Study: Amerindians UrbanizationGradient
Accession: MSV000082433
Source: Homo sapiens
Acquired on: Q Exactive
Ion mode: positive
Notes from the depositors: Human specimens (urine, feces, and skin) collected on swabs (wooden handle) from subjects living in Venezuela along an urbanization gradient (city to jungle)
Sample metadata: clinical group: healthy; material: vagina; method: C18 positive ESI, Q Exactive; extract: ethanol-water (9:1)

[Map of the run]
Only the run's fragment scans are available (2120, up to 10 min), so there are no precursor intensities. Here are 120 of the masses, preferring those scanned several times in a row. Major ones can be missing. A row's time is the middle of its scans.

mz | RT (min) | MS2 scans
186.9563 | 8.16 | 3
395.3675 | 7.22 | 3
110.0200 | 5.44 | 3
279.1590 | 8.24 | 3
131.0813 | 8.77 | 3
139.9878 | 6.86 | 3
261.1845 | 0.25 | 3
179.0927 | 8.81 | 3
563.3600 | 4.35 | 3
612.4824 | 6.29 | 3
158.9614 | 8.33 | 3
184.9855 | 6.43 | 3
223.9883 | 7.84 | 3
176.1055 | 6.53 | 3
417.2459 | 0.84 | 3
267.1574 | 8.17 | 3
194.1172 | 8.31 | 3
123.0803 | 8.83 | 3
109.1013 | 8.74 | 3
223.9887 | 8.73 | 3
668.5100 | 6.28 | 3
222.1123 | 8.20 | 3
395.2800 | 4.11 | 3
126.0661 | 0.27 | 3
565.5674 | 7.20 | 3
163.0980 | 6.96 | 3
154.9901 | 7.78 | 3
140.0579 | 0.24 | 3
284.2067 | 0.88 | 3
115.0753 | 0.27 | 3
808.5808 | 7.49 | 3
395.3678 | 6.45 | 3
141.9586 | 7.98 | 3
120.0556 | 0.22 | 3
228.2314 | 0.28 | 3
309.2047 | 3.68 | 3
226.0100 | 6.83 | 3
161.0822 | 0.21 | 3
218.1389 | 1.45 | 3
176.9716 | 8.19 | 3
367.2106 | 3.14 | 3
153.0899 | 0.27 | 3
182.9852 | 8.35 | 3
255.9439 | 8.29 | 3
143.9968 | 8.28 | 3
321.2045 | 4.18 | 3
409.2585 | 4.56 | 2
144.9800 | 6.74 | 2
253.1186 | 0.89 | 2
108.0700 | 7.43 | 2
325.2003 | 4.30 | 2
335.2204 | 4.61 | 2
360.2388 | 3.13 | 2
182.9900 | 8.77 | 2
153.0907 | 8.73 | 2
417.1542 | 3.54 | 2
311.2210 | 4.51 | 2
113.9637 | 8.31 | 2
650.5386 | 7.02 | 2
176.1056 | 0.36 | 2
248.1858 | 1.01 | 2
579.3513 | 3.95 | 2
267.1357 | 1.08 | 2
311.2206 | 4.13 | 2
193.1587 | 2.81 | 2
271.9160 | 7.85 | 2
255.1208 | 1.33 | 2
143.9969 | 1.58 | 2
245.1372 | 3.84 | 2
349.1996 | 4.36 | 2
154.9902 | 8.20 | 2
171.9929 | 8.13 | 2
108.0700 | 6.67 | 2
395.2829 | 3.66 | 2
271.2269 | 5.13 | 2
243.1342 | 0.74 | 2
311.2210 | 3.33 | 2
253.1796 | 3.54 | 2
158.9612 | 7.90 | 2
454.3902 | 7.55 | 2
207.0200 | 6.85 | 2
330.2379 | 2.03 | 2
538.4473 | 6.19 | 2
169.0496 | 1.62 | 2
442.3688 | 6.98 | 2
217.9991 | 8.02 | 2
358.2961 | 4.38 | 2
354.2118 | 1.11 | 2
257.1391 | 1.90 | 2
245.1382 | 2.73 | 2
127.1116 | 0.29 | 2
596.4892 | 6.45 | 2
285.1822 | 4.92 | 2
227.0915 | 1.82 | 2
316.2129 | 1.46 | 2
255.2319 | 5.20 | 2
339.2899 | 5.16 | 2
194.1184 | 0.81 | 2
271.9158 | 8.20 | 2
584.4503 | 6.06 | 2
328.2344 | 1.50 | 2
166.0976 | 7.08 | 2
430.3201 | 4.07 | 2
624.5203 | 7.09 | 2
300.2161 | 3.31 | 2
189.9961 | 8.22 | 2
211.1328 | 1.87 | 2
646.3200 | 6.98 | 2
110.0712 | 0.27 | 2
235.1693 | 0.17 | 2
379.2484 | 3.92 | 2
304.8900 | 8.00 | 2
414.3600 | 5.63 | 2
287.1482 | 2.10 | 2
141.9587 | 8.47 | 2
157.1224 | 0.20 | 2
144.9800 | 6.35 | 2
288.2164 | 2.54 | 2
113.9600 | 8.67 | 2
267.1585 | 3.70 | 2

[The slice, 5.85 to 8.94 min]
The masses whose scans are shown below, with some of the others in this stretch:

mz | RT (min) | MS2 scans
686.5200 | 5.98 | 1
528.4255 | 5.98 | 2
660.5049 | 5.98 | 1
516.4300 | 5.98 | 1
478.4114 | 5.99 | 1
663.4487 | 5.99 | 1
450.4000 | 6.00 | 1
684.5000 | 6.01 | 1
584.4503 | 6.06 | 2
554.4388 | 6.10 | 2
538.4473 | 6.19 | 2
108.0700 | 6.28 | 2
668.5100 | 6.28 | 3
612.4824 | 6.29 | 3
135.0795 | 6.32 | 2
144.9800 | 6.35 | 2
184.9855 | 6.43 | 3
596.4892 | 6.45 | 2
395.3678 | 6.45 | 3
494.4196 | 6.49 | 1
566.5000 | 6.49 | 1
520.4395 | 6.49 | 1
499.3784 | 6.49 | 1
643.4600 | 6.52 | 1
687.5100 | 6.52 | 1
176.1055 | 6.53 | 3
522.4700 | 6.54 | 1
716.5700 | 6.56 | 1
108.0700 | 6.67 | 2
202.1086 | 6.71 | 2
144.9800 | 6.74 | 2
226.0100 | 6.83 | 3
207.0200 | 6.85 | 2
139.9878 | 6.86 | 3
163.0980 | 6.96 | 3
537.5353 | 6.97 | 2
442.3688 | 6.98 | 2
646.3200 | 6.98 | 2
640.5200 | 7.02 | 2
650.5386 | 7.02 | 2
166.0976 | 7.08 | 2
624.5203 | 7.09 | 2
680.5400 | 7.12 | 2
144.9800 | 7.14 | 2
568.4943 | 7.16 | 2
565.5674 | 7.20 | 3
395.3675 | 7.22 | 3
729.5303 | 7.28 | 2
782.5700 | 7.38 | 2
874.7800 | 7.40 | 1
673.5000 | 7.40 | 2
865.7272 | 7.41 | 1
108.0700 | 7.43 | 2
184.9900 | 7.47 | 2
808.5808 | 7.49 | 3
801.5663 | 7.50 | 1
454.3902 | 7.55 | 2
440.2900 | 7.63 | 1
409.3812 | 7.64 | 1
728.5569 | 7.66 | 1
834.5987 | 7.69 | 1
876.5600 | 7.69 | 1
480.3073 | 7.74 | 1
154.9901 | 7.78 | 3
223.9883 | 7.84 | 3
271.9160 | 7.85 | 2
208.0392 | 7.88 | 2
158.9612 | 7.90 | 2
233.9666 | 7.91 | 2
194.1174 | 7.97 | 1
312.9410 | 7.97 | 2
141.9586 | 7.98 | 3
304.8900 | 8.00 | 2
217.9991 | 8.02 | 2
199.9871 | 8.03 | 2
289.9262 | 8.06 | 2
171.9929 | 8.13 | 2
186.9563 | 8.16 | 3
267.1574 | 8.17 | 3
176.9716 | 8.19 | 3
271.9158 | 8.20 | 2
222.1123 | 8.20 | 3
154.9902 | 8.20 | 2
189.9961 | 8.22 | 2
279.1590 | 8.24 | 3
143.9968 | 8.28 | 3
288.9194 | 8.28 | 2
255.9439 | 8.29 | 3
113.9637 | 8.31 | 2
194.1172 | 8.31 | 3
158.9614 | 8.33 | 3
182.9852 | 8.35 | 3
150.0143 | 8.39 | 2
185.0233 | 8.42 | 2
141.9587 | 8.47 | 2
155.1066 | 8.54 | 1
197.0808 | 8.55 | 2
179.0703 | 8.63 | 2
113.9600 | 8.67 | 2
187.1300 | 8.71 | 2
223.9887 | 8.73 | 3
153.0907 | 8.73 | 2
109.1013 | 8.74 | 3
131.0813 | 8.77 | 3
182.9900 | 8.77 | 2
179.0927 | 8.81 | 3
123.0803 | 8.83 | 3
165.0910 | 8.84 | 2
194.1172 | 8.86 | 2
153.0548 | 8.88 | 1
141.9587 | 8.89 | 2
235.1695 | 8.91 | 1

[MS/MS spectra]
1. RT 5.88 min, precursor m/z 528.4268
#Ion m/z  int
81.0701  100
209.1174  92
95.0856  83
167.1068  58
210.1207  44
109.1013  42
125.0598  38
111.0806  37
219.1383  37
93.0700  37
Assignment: Tentative composition C30H58NO6+. (p = 0.75).
Assigned peaks: 219.1383 = C14H19O2+ | 209.1174 = C12H17O3+ | 167.1068 = C10H15O2+ | 125.0598 = C7H9O2+ | 111.0806 = C7H11O+ | 109.1013 = C8H13+ | 95.0856 = C7H11+ | 93.0700 = C7H9+ | 81.0701 = C6H9+

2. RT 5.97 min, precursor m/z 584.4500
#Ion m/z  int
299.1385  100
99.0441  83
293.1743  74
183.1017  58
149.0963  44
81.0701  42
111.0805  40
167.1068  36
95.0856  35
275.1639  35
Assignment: Tentative composition C33H62NO7+. (p = 0.56).
Assigned peaks: 293.1743 = C17H25O4+ | 275.1639 = C17H23O3+ | 183.1017 = C10H15O3+ | 167.1068 = C10H15O2+ | 149.0963 = C10H13O+ | 111.0805 = C7H11O+ | 99.0441 = C5H7O2+ | 95.0856 = C7H11+ | 81.0701 = C6H9+

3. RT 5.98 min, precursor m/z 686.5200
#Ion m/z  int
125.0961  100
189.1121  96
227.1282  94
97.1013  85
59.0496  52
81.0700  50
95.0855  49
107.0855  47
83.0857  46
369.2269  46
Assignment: Tentative composition C38H72NO9+.
Assigned peaks: 369.2269 = C20H33O6+ | 227.1282 = C12H19O4+ | 189.1121 = C9H17O4+ | 125.0961 = C8H13O+ | 107.0855 = C8H11+ | 97.1013 = C7H13+ | 95.0855 = C7H11+ | 83.0857 = C6H11+ | 81.0700 = C6H9+ | 59.0496 = C3H7O+

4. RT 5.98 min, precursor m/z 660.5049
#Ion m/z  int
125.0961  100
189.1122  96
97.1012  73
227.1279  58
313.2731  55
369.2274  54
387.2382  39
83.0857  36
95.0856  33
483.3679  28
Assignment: Tentative composition C36H70NO9+.
Assigned peaks: 483.3679 = C28H51O6+ | 387.2382 = C20H35O7+ | 313.2731 = C19H37O3+ | 227.1279 = C12H19O4+ | 189.1122 = C9H17O4+ | 125.0961 = C8H13O+ | 97.1012 = C7H13+ | 95.0856 = C7H11+ | 83.0857 = C6H11+

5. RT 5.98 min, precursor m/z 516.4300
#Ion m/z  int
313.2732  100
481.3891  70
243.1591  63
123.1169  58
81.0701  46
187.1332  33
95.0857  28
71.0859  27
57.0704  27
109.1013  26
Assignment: Fragments with one fitting formula: 123.1169 C9H15+, 109.1013 C8H13+, 95.0857 C7H11+, 81.0701 C6H9+, 71.0859 C5H11+, 57.0704 C4H9+. No confident formula. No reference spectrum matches.

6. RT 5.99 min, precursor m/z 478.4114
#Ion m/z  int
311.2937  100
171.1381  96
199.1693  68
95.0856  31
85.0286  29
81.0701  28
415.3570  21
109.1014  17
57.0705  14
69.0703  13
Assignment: C26H56NO6+; most likely C26H52O6 as [M+NH4]+. No structure assigned. (p = 0.96). Class: Fatty Acyls.
Structure candidates for C26H52O6 [M+NH4]+, most likely first: 2-[2-[2-(2-octoxyethoxy)ethoxy]ethoxy]ethyl decanoate, CCCCCCCCCC(=O)OCCOCCOCCOCCOCCCCCCCC 7% | 2-[2-[2-(2-hydroxyethoxy)ethoxy]ethoxy]ethyl octadecanoate, CCCCCCCCCCCCCCCCCC(=O)OCCOCCOCCOCCO 6% | 2-[2-[2-(2-decoxyethoxy)ethoxy]ethoxy]ethyl octanoate, CCCCCCCCCCOCCOCCOCCOCCOC(=O)CCCCCCC 4% | not listed 83%
Assigned peaks: 199.1693 = C12H23O2+ | 171.1381 = C10H19O2+ | 109.1014 = C8H13+ | 95.0856 = C7H11+ | 85.0286 = C4H5O2+ | 81.0701 = C6H9+ | 69.0703 = C5H9+ | 57.0705 = C4H9+

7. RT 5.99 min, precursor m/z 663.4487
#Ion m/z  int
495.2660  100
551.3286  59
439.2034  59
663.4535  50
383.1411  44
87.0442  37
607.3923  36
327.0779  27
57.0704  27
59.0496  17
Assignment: Fragments with one fitting formula: 87.0442 C4H7O2+, 59.0496 C3H7O+, 57.0704 C4H9+. No confident formula. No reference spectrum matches.

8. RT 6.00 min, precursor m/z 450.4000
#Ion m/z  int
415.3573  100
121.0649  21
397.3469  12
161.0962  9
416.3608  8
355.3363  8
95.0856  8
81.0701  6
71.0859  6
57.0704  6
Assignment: Fragments with one fitting formula: 95.0856 C7H11+, 81.0701 C6H9+, 71.0859 C5H11+, 57.0704 C4H9+. No confident formula. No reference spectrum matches.

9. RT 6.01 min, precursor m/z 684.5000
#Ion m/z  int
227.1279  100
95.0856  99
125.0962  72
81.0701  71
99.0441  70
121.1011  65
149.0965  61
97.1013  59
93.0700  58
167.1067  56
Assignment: Fragments with one fitting formula: 149.0965 C10H13O+, 97.1013 C7H13+, 95.0856 C7H11+, 93.0700 C7H9+, 81.0701 C6H9+. Tentative formulas, best first: C45H66NO4+ 0.18. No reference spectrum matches.

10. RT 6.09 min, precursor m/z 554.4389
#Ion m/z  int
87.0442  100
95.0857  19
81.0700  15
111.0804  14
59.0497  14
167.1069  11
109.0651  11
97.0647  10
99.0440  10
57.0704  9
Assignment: Fragments with one fitting formula: 109.0651 C7H9O+, 95.0857 C7H11+, 87.0442 C4H7O2+, 81.0700 C6H9+, 59.0497 C3H7O+, 57.0704 C4H9+. Tentative formulas, best first: C32H60NO6+ 0.38. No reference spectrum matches.

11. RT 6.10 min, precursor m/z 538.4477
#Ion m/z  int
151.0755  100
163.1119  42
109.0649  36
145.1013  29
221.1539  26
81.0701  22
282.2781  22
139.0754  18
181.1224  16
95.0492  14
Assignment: Tentative composition C32H60NO5+. A better scan would help confirm this. (p = 0.78).
Assigned peaks: 282.2781 = C18H36NO+ | 221.1539 = C14H21O2+ | 181.1224 = C11H17O2+ | 163.1119 = C11H15O+ | 151.0755 = C9H11O2+ | 145.1013 = C11H13+ | 139.0754 = C8H11O2+ | 109.0649 = C7H9O+ | 95.0492 = C6H7O+ | 81.0701 = C6H9+

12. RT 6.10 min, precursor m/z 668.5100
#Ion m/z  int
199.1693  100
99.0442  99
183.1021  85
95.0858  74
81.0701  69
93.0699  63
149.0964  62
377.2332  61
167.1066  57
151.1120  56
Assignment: C38H70NO8+; most likely C38H66O8 as [M+NH4]+. No structure assigned. (p = 0.76).
Assigned peaks: 199.1693 = C12H23O2+ | 183.1021 = C10H15O3+ | 167.1066 = C10H15O2+ | 151.1120 = C10H15O+ | 149.0964 = C10H13O+ | 99.0442 = C5H7O2+ | 95.0858 = C7H11+ | 93.0699 = C7H9+ | 81.0701 = C6H9+

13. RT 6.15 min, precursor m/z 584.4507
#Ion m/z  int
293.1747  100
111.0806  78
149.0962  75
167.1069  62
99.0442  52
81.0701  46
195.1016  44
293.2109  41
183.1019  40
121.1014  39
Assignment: C33H62NO7+; most likely C33H58O7 as [M+NH4]+. No structure assigned. (p = 0.85).
Assigned peaks: 293.2109 = C18H29O3+ | 293.1747 = C17H25O4+ | 195.1016 = C11H15O3+ | 183.1019 = C10H15O3+ | 167.1069 = C10H15O2+ | 149.0962 = C10H13O+ | 111.0806 = C7H11O+ | 99.0442 = C5H7O2+ | 81.0701 = C6H9+

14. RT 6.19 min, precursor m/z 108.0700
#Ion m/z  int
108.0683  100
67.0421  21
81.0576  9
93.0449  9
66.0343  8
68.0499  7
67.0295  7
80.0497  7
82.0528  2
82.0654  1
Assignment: Fragments with one fitting formula: 93.0449 C5H5N2+, 80.0497 C5H6N+, 68.0499 C4H6N+, 67.0295 C3H3N2+, 66.0343 C4H4N+. No confident formula. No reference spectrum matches.

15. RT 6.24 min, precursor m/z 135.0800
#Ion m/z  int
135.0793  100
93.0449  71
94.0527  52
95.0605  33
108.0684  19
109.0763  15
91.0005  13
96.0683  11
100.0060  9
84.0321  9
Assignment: Composition C9H11O+; not identified further. Possibly formed in the source. Some main peaks are unassigned, so the spectrum may be mixed.

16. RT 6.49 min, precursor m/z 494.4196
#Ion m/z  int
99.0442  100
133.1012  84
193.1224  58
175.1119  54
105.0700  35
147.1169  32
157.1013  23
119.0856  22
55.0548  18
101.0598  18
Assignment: C30H56NO4+; most likely C30H52O4 as [M+NH4]+. No structure assigned. (p = 0.81).
Assigned peaks: 193.1224 = C12H17O2+ | 175.1119 = C12H15O+ | 157.1013 = C12H13+ | 147.1169 = C11H15+ | 119.0856 = C9H11+ | 105.0700 = C8H9+ | 101.0598 = C5H9O2+ | 99.0442 = C5H7O2+ | 55.0548 = C4H7+

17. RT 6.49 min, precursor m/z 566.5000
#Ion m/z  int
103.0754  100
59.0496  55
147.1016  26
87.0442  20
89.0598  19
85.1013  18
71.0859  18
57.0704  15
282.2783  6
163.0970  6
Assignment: Tentative composition C31H68NO7+. (p = 0.57).
Structure candidates for C31H64O7 [M+NH4]+, most likely first: CCCCCCCCCCCCCCCCCCOCCOCCOCCOCCOCCOCCOC 28% | not listed 72%
Assigned peaks: 282.2783 = C18H36NO+ | 163.0970 = C7H15O4+ | 147.1016 = C7H15O3+ | 103.0754 = C5H11O2+ | 87.0442 = C4H7O2+ | 85.1013 = C6H13+ | 71.0859 = C5H11+ | 59.0496 = C3H7O+ | 57.0704 = C4H9+

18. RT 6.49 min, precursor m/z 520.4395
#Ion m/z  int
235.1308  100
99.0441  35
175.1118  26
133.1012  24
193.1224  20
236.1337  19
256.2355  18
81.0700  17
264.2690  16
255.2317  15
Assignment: Fragments with one fitting formula: 81.0700 C6H9+. No confident formula. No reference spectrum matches.

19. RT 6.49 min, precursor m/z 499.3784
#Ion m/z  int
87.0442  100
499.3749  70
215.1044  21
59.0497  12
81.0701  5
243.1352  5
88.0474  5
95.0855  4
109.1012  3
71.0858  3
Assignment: Fragments with one fitting formula: 87.0442 C4H7O2+, 81.0701 C6H9+, 59.0497 C3H7O+. No confident formula. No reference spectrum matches.

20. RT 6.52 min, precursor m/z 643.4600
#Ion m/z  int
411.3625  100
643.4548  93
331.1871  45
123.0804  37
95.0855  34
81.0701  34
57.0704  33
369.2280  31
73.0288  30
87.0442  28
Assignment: Fragments with one fitting formula: 95.0855 C7H11+, 87.0442 C4H7O2+, 81.0701 C6H9+, 73.0288 C3H5O2+, 57.0704 C4H9+. No confident formula. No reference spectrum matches.

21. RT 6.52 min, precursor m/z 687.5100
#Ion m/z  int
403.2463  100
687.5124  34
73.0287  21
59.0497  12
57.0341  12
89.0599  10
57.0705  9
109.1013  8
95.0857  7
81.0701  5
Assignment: Fragments with one fitting formula: 109.1013 C8H13+, 95.0857 C7H11+, 89.0599 C4H9O2+, 73.0287 C3H5O2+, 59.0497 C3H7O+, 57.0705 C4H9+, 57.0341 C3H5O+. Tentative formulas, best first: C42H72O5P+ 0.21. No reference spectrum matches.

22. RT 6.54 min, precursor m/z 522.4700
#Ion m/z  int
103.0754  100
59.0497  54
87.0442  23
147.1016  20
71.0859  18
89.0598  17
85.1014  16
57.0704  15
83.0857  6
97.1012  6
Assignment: Fragments with one fitting formula: 97.1012 C7H13+, 89.0598 C4H9O2+, 87.0442 C4H7O2+, 85.1014 C6H13+, 83.0857 C6H11+, 71.0859 C5H11+, 59.0497 C3H7O+, 57.0704 C4H9+. No confident formula. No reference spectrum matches.

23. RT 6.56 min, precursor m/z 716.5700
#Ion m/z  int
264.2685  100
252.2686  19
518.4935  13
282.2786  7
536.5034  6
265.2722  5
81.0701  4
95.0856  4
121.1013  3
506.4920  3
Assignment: Probably HexCer 34:1;O3, C40H77NO9, as [M+H]+. (p = 0.73).
Assigned peaks: 536.5034 = C34H66NO3+ | 518.4935 = C34H64NO2+ | 282.2786 = C18H36NO+ | 264.2685 = C18H34N+ | 252.2686 = C17H34N+

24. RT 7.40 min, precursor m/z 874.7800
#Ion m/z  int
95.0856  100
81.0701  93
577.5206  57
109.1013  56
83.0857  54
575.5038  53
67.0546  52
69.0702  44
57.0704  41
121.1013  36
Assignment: Tentative composition C55H104NO6+.
Assigned peaks: 577.5206 = C37H69O4+ | 575.5038 = C37H67O4+ | 109.1013 = C8H13+ | 95.0856 = C7H11+ | 83.0857 = C6H11+ | 81.0701 = C6H9+ | 69.0702 = C5H9+ | 67.0546 = C5H7+ | 57.0704 = C4H9+

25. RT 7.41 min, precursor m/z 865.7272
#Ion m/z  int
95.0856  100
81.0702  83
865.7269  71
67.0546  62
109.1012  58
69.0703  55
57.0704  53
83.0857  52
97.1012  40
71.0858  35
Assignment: C54H98NaO6+; most likely C54H98O6 as [M+Na]+. No structure assigned. (p = 0.90). Class: Glycerolipids.
Assigned peaks: 865.7269 = C54H98NaO6+ precursor | 109.1012 = C8H13+ | 97.1012 = C7H13+ | 95.0856 = C7H11+ | 83.0857 = C6H11+ | 81.0702 = C6H9+ | 71.0858 = C5H11+ | 69.0703 = C5H9+ | 67.0546 = C5H7+ | 57.0704 = C4H9+

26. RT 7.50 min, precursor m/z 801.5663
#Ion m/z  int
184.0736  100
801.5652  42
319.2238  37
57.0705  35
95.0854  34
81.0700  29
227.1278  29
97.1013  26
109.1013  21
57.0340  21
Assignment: Fragments with one fitting formula: 109.1013 C8H13+, 97.1013 C7H13+, 95.0854 C7H11+, 81.0700 C6H9+, 57.0705 C4H9+, 57.0340 C3H5O+. No confident formula. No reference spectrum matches.

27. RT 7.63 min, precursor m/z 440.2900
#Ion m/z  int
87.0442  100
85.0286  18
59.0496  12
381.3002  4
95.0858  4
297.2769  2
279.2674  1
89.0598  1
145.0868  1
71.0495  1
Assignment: Fragments with one fitting formula: 87.0442 C4H7O2+, 85.0286 C4H5O2+, 59.0496 C3H7O+. No confident formula. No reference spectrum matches.

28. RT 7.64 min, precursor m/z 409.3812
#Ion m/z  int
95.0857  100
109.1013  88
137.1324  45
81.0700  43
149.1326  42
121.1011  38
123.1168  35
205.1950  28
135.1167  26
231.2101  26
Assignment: Composition C30H49+; not identified further. (p = 1.00).
Assigned peaks: 231.2101 = C17H27+ | 205.1950 = C15H25+ | 149.1326 = C11H17+ | 137.1324 = C10H17+ | 135.1167 = C10H15+ | 123.1168 = C9H15+ | 109.1013 = C8H13+ | 95.0857 = C7H11+ | 81.0700 = C6H9+

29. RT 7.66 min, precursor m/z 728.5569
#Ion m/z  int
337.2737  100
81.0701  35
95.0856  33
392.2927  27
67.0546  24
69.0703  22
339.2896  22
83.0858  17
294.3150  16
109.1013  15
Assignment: Composition C41H79NO7P+; not identified further. (p = 1.00). Class: Glycerophospholipids.
Assigned peaks: 392.2927 = C20H43NO4P+ | 339.2896 = C21H39O3+ | 337.2737 = C21H37O3+ | 294.3150 = C20H40N+ | 109.1013 = C8H13+ | 95.0856 = C7H11+ | 83.0858 = C6H11+ | 81.0701 = C6H9+ | 69.0703 = C5H9+ | 67.0546 = C5H7+

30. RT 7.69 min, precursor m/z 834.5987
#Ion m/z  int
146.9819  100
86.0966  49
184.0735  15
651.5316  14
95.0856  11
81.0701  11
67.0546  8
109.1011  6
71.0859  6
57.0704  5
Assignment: C46H86NNaO8P+; most likely C46H86NO8P as [M+Na]+. No structure assigned. (p = 0.83). Class: Glycerophospholipids.
Assigned peaks: 146.9819 = C2H5NaO4P+ | 109.1011 = C8H13+ | 95.0856 = C7H11+ | 86.0966 = C5H12N+ | 81.0701 = C6H9+ | 71.0859 = C5H11+ | 67.0546 = C5H7+ | 57.0704 = C4H9+

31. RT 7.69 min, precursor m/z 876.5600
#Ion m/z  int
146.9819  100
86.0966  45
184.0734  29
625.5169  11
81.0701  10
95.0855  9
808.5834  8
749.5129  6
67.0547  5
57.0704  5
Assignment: Fragments with one fitting formula: 95.0855 C7H11+, 86.0966 C5H12N+, 81.0701 C6H9+, 67.0547 C5H7+. No confident formula. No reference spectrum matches.

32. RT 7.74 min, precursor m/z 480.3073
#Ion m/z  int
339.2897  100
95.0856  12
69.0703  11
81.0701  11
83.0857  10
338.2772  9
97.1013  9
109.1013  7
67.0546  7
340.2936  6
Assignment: Lipid: LPE 18:1 (C23H46NO7P, [M+H]+).
Assigned peaks: 339.2897 = C21H39O3+ | 109.1013 = C8H13+ | 97.1013 = C7H13+ | 95.0856 = C7H11+ | 83.0857 = C6H11+ | 81.0701 = C6H9+ | 69.0703 = C5H9+ | 67.0546 = C5H7+

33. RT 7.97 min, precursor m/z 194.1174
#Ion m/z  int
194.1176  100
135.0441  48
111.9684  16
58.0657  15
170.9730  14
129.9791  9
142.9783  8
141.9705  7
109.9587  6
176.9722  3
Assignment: Composition C11H16NO2+; not identified further. (p = 0.99).
Structure candidates, most likely first: 4-[2-(methylamino)propyl]benzoic acid, CNC(C)Cc1ccc(C(=O)O)cc1 as [M+H]+ 6% | 3,4-Methylenedioxy-N-methylamphetamine (MDMA), CNC(C)Cc1ccc2c(c1)OCO2 as [M+H]+ 6% | (4-carboxyphenyl)methyl-trimethylazanium, C[N+](C)(C)Cc1ccc(C(=O)O)cc1 as [M]+ 5% | not listed 83%
Assigned peaks: 194.1176 = C11H16NO2+ precursor | 135.0441 = C8H7O2+ (loss of C3H9N) | 58.0657 = C3H8N+

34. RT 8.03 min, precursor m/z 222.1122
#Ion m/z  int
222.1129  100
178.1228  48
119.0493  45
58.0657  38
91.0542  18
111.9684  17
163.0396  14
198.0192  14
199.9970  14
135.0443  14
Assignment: Composition C12H16NO3+; not identified further. (p = 1.00).
Structure candidates for C12H16NO3 [M]+, most likely first: C[N+](C)(C)CC(=O)c1ccc(C(=O)O)cc1 (in silico) 10% | C[N+](C)(C)C(C(=O)O)C(=O)c1ccccc1 (in silico) 10% | not listed 80%
Assigned peaks: 222.1129 = C12H16NO3+ precursor | 178.1228 = C11H16NO+ (loss of CO2) | 163.0396 = C9H7O3+ (loss of C3H9N) | 135.0443 = C8H7O2+ (loss of C4H9NO) | 119.0493 = C8H7O+ | 91.0542 = C7H7+ | 58.0657 = C3H8N+

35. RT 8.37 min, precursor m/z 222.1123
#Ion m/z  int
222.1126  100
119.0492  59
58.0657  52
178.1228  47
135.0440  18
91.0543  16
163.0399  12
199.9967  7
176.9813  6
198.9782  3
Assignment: Composition C12H16NO3+; not identified further. (p = 1.00).
Structure candidates for C12H16NO3 [M]+, most likely first: C[N+](C)(C)CC(=O)c1ccc(C(=O)O)cc1 (in silico) 9% | C[N+](C)(C)C(C(=O)O)C(=O)c1ccccc1 (in silico) 7% | not listed 84%
Assigned peaks: 222.1126 = C12H16NO3+ precursor | 178.1228 = C11H16NO+ (loss of CO2) | 163.0399 = C9H7O3+ (loss of C3H9N) | 135.0440 = C8H7O2+ (loss of C4H9NO) | 119.0492 = C8H7O+ | 91.0543 = C7H7+ | 58.0657 = C3H8N+

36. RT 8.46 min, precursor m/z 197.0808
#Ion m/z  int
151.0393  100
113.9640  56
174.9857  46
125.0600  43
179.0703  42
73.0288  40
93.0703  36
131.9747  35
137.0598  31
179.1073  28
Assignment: C10H13O4+; most likely C10H12O4 as [M+H]+. No structure assigned. (p = 0.95). Class: Organooxygen compounds.
Structure candidates for C10H12O4 [M+H]+, most likely first: beta-Hydroxypropiovanillone, COc1cc(C(=O)CCO)ccc1O 15% | not listed 85%
Assigned peaks: 179.0703 = C10H11O3+ (loss of H2O) | 151.0393 = C8H7O3+ (loss of C2H6O) | 137.0598 = C8H9O2+ (loss of C2H4O2) | 125.0600 = C7H9O2+ (loss of C3H4O2) | 93.0703 = C7H9+ | 73.0288 = C3H5O2+

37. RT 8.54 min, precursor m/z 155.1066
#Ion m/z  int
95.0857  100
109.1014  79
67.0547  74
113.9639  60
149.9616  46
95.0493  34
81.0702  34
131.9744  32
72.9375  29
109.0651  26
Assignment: Composition C9H15O2+; not identified further. (p = 1.00).
Structure candidates, most likely first: 5-pentyl-3H-furan-2-one, CCCCCC1=CCC(=O)O1 as [M+H]+ 5% | 4-oxononanoic acid, CCCCCC(=O)CCC(=O)O as [M+H-H2O]+ 5% | not listed 90%
Assigned peaks: 109.1014 = C8H13+ (loss of CH2O2) | 109.0651 = C7H9O+ (loss of C2H6O) | 95.0857 = C7H11+ (loss of C2H4O2) | 95.0493 = C6H7O+ (loss of C3H8O) | 81.0702 = C6H9+ (loss of C3H6O2) | 67.0547 = C5H7+ (loss of C4H8O2)

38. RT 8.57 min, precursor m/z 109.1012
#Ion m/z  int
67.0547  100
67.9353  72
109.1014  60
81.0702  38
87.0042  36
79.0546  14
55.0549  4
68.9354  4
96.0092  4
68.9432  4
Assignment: Composition C8H13+; not identified further. (p = 0.98).
Structure candidates for C8H12 [M+H]+, most likely first: 4-Vinylcyclohexene, C=CC1CC=CCC1 6% | 1,3-Octadiene, C1=CCCCCC=C1 4% | not listed 90%
Assigned peaks: 109.1014 = C8H13+ precursor | 81.0702 = C6H9+ (loss of C2H4) | 79.0546 = C6H7+ (loss of C2H6) | 67.0547 = C5H7+ (loss of C3H6) | 55.0549 = C4H7+ (loss of C4H6)

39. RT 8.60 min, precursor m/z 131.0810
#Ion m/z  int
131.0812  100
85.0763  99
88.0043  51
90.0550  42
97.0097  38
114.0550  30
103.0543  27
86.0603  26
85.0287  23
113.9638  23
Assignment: Composition C5H11N2O2+; not identified further. (p = 0.92).
Assigned peaks: 131.0812 = C5H11N2O2+ precursor | 114.0550 = C5H8NO2+ (loss of NH3) | 90.0550 = C3H8NO2+ (loss of C2H3N) | 86.0603 = C4H8NO+ (loss of CH3NO) | 85.0763 = C4H9N2+ (loss of CH2O2) | 85.0287 = C4H5O2+ (loss of CH6N2)

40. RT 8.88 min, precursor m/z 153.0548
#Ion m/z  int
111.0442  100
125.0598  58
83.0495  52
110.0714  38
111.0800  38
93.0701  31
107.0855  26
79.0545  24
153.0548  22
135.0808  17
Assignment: Composition C8H9O3+; not identified further. (p = 1.00).
Assigned peaks: 153.0548 = C8H9O3+ precursor | 125.0598 = C7H9O2+ (loss of CO) | 111.0442 = C6H7O2+ (loss of C2H2O) | 83.0495 = C5H7O+ (loss of C3H2O2) | 79.0545 = C6H7+ (loss of C2H2O3)

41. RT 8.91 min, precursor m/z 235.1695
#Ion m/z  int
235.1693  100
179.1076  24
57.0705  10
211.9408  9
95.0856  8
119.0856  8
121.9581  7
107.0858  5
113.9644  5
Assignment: C15H23O2+; most likely C15H22O2 as [M+H]+. No structure assigned. (p = 0.95).
Structure candidates for C15H22O2 [M+H]+, most likely first: 3,5-Ditert-butyl-4-hydroxybenzaldehyde, CC(C)(C)c1cc(C=O)cc(C(C)(C)C)c1O 49% | 7-tert-butyl-2,2,5-trimethyl-3H-1-benzofuran-6-ol, Cc1cc2c(c(C(C)(C)C)c1O)OC(C)(C)C2 4% | not listed 47%
Assigned peaks: 235.1693 = C15H23O2+ precursor | 179.1076 = C11H15O2+ (loss of C4H8) | 119.0856 = C9H11+ | 107.0858 = C8H11+ | 95.0856 = C7H11+ | 57.0705 = C4H9+

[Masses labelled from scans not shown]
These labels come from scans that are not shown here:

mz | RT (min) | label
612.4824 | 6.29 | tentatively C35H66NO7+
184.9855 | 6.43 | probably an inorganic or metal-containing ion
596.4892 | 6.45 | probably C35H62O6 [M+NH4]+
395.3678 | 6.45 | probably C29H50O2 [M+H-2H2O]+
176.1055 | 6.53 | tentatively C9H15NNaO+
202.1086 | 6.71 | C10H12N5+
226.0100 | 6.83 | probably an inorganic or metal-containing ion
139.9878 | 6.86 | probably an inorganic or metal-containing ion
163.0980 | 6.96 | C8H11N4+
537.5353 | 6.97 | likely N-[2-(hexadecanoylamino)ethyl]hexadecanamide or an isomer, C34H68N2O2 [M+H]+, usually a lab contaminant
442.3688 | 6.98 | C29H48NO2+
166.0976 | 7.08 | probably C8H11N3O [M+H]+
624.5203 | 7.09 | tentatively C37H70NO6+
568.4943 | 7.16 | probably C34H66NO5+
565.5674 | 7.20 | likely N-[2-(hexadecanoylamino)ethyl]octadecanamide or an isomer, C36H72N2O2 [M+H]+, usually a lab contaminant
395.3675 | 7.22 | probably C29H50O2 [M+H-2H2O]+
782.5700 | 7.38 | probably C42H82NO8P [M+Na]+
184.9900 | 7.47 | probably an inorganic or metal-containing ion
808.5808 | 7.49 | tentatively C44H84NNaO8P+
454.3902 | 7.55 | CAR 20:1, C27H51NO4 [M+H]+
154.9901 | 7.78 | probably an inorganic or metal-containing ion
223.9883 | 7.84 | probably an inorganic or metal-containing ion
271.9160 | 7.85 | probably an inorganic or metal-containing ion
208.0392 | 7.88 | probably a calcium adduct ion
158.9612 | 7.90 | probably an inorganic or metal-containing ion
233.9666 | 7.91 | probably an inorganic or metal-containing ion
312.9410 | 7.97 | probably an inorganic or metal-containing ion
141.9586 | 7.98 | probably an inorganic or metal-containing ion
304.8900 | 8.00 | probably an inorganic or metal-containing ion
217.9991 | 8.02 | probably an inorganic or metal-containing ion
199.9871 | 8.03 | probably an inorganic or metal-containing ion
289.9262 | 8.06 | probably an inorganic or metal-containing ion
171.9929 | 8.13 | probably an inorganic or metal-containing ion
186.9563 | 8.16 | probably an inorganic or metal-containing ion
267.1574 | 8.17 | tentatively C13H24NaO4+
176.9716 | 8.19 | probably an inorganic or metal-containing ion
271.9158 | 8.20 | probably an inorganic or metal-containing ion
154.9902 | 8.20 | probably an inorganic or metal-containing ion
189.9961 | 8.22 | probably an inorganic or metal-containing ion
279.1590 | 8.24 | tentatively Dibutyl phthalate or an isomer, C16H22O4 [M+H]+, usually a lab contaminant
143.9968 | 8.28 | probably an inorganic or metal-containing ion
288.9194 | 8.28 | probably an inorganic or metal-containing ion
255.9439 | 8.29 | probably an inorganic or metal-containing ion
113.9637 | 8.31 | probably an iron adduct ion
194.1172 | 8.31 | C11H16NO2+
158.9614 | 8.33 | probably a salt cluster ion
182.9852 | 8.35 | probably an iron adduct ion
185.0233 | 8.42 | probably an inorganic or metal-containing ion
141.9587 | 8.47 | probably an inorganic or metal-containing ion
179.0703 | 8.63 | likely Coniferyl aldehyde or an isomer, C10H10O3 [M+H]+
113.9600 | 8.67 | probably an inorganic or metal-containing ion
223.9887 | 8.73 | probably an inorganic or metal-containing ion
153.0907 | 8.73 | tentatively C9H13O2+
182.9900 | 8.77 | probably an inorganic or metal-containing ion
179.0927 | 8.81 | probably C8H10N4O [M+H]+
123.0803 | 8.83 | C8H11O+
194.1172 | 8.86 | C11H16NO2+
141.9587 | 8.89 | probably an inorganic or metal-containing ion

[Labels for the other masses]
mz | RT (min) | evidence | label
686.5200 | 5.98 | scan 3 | tentatively C38H72NO9+
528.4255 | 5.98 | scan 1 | tentatively C30H58NO6+
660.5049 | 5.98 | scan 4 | tentatively C36H70NO9+
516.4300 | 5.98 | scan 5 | not assigned
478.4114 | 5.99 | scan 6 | probably C26H52O6 [M+NH4]+
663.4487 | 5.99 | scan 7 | not assigned
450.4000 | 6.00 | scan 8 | not assigned
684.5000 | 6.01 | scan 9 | not assigned
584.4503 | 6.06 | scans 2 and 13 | probably C33H58O7 [M+NH4]+
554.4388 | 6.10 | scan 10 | not assigned
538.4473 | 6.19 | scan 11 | tentatively C32H60NO5+
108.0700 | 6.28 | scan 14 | not assigned
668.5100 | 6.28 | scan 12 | probably C38H66O8 [M+NH4]+
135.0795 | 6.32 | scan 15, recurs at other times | probably C9H11O+ (the spectrum may be mixed) (perhaps background, or a peak's tail)
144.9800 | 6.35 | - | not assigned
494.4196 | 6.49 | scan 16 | probably C30H52O4 [M+NH4]+
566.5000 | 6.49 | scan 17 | tentatively C31H68NO7+
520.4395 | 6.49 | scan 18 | not assigned
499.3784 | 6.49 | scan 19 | not assigned
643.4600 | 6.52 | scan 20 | not assigned
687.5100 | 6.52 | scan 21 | not assigned
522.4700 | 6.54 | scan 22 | not assigned
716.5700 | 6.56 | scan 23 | likely HexCer 34:1;O3, C40H77NO9 [M+H]+
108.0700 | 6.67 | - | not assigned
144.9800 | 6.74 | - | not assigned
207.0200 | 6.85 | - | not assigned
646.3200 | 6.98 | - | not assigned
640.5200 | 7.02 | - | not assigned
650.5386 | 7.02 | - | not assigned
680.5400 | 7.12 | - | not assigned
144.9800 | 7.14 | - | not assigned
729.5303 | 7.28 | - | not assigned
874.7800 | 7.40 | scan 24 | tentatively C55H104NO6+
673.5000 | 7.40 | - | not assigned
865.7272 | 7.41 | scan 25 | probably C54H98O6 [M+Na]+
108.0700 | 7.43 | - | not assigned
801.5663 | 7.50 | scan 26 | not assigned
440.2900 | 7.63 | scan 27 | not assigned
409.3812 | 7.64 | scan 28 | C30H49+
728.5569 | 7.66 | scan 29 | C41H79NO7P+
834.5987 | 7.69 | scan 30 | probably C46H86NO8P [M+Na]+
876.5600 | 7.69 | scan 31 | not assigned
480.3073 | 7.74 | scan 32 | LPE 18:1, C23H46NO7P [M+H]+
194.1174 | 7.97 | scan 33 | C11H16NO2+
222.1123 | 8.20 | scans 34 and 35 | C12H16NO3+
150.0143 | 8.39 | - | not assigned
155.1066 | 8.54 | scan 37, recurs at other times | C9H15O2+ (perhaps background, or a peak's tail)
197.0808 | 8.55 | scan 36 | probably C10H12O4 [M+H]+
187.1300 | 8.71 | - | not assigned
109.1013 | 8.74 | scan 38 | C8H13+
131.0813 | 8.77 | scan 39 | C5H11N2O2+
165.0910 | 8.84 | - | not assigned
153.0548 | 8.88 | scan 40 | C8H9O3+
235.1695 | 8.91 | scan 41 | probably C15H22O2 [M+H]+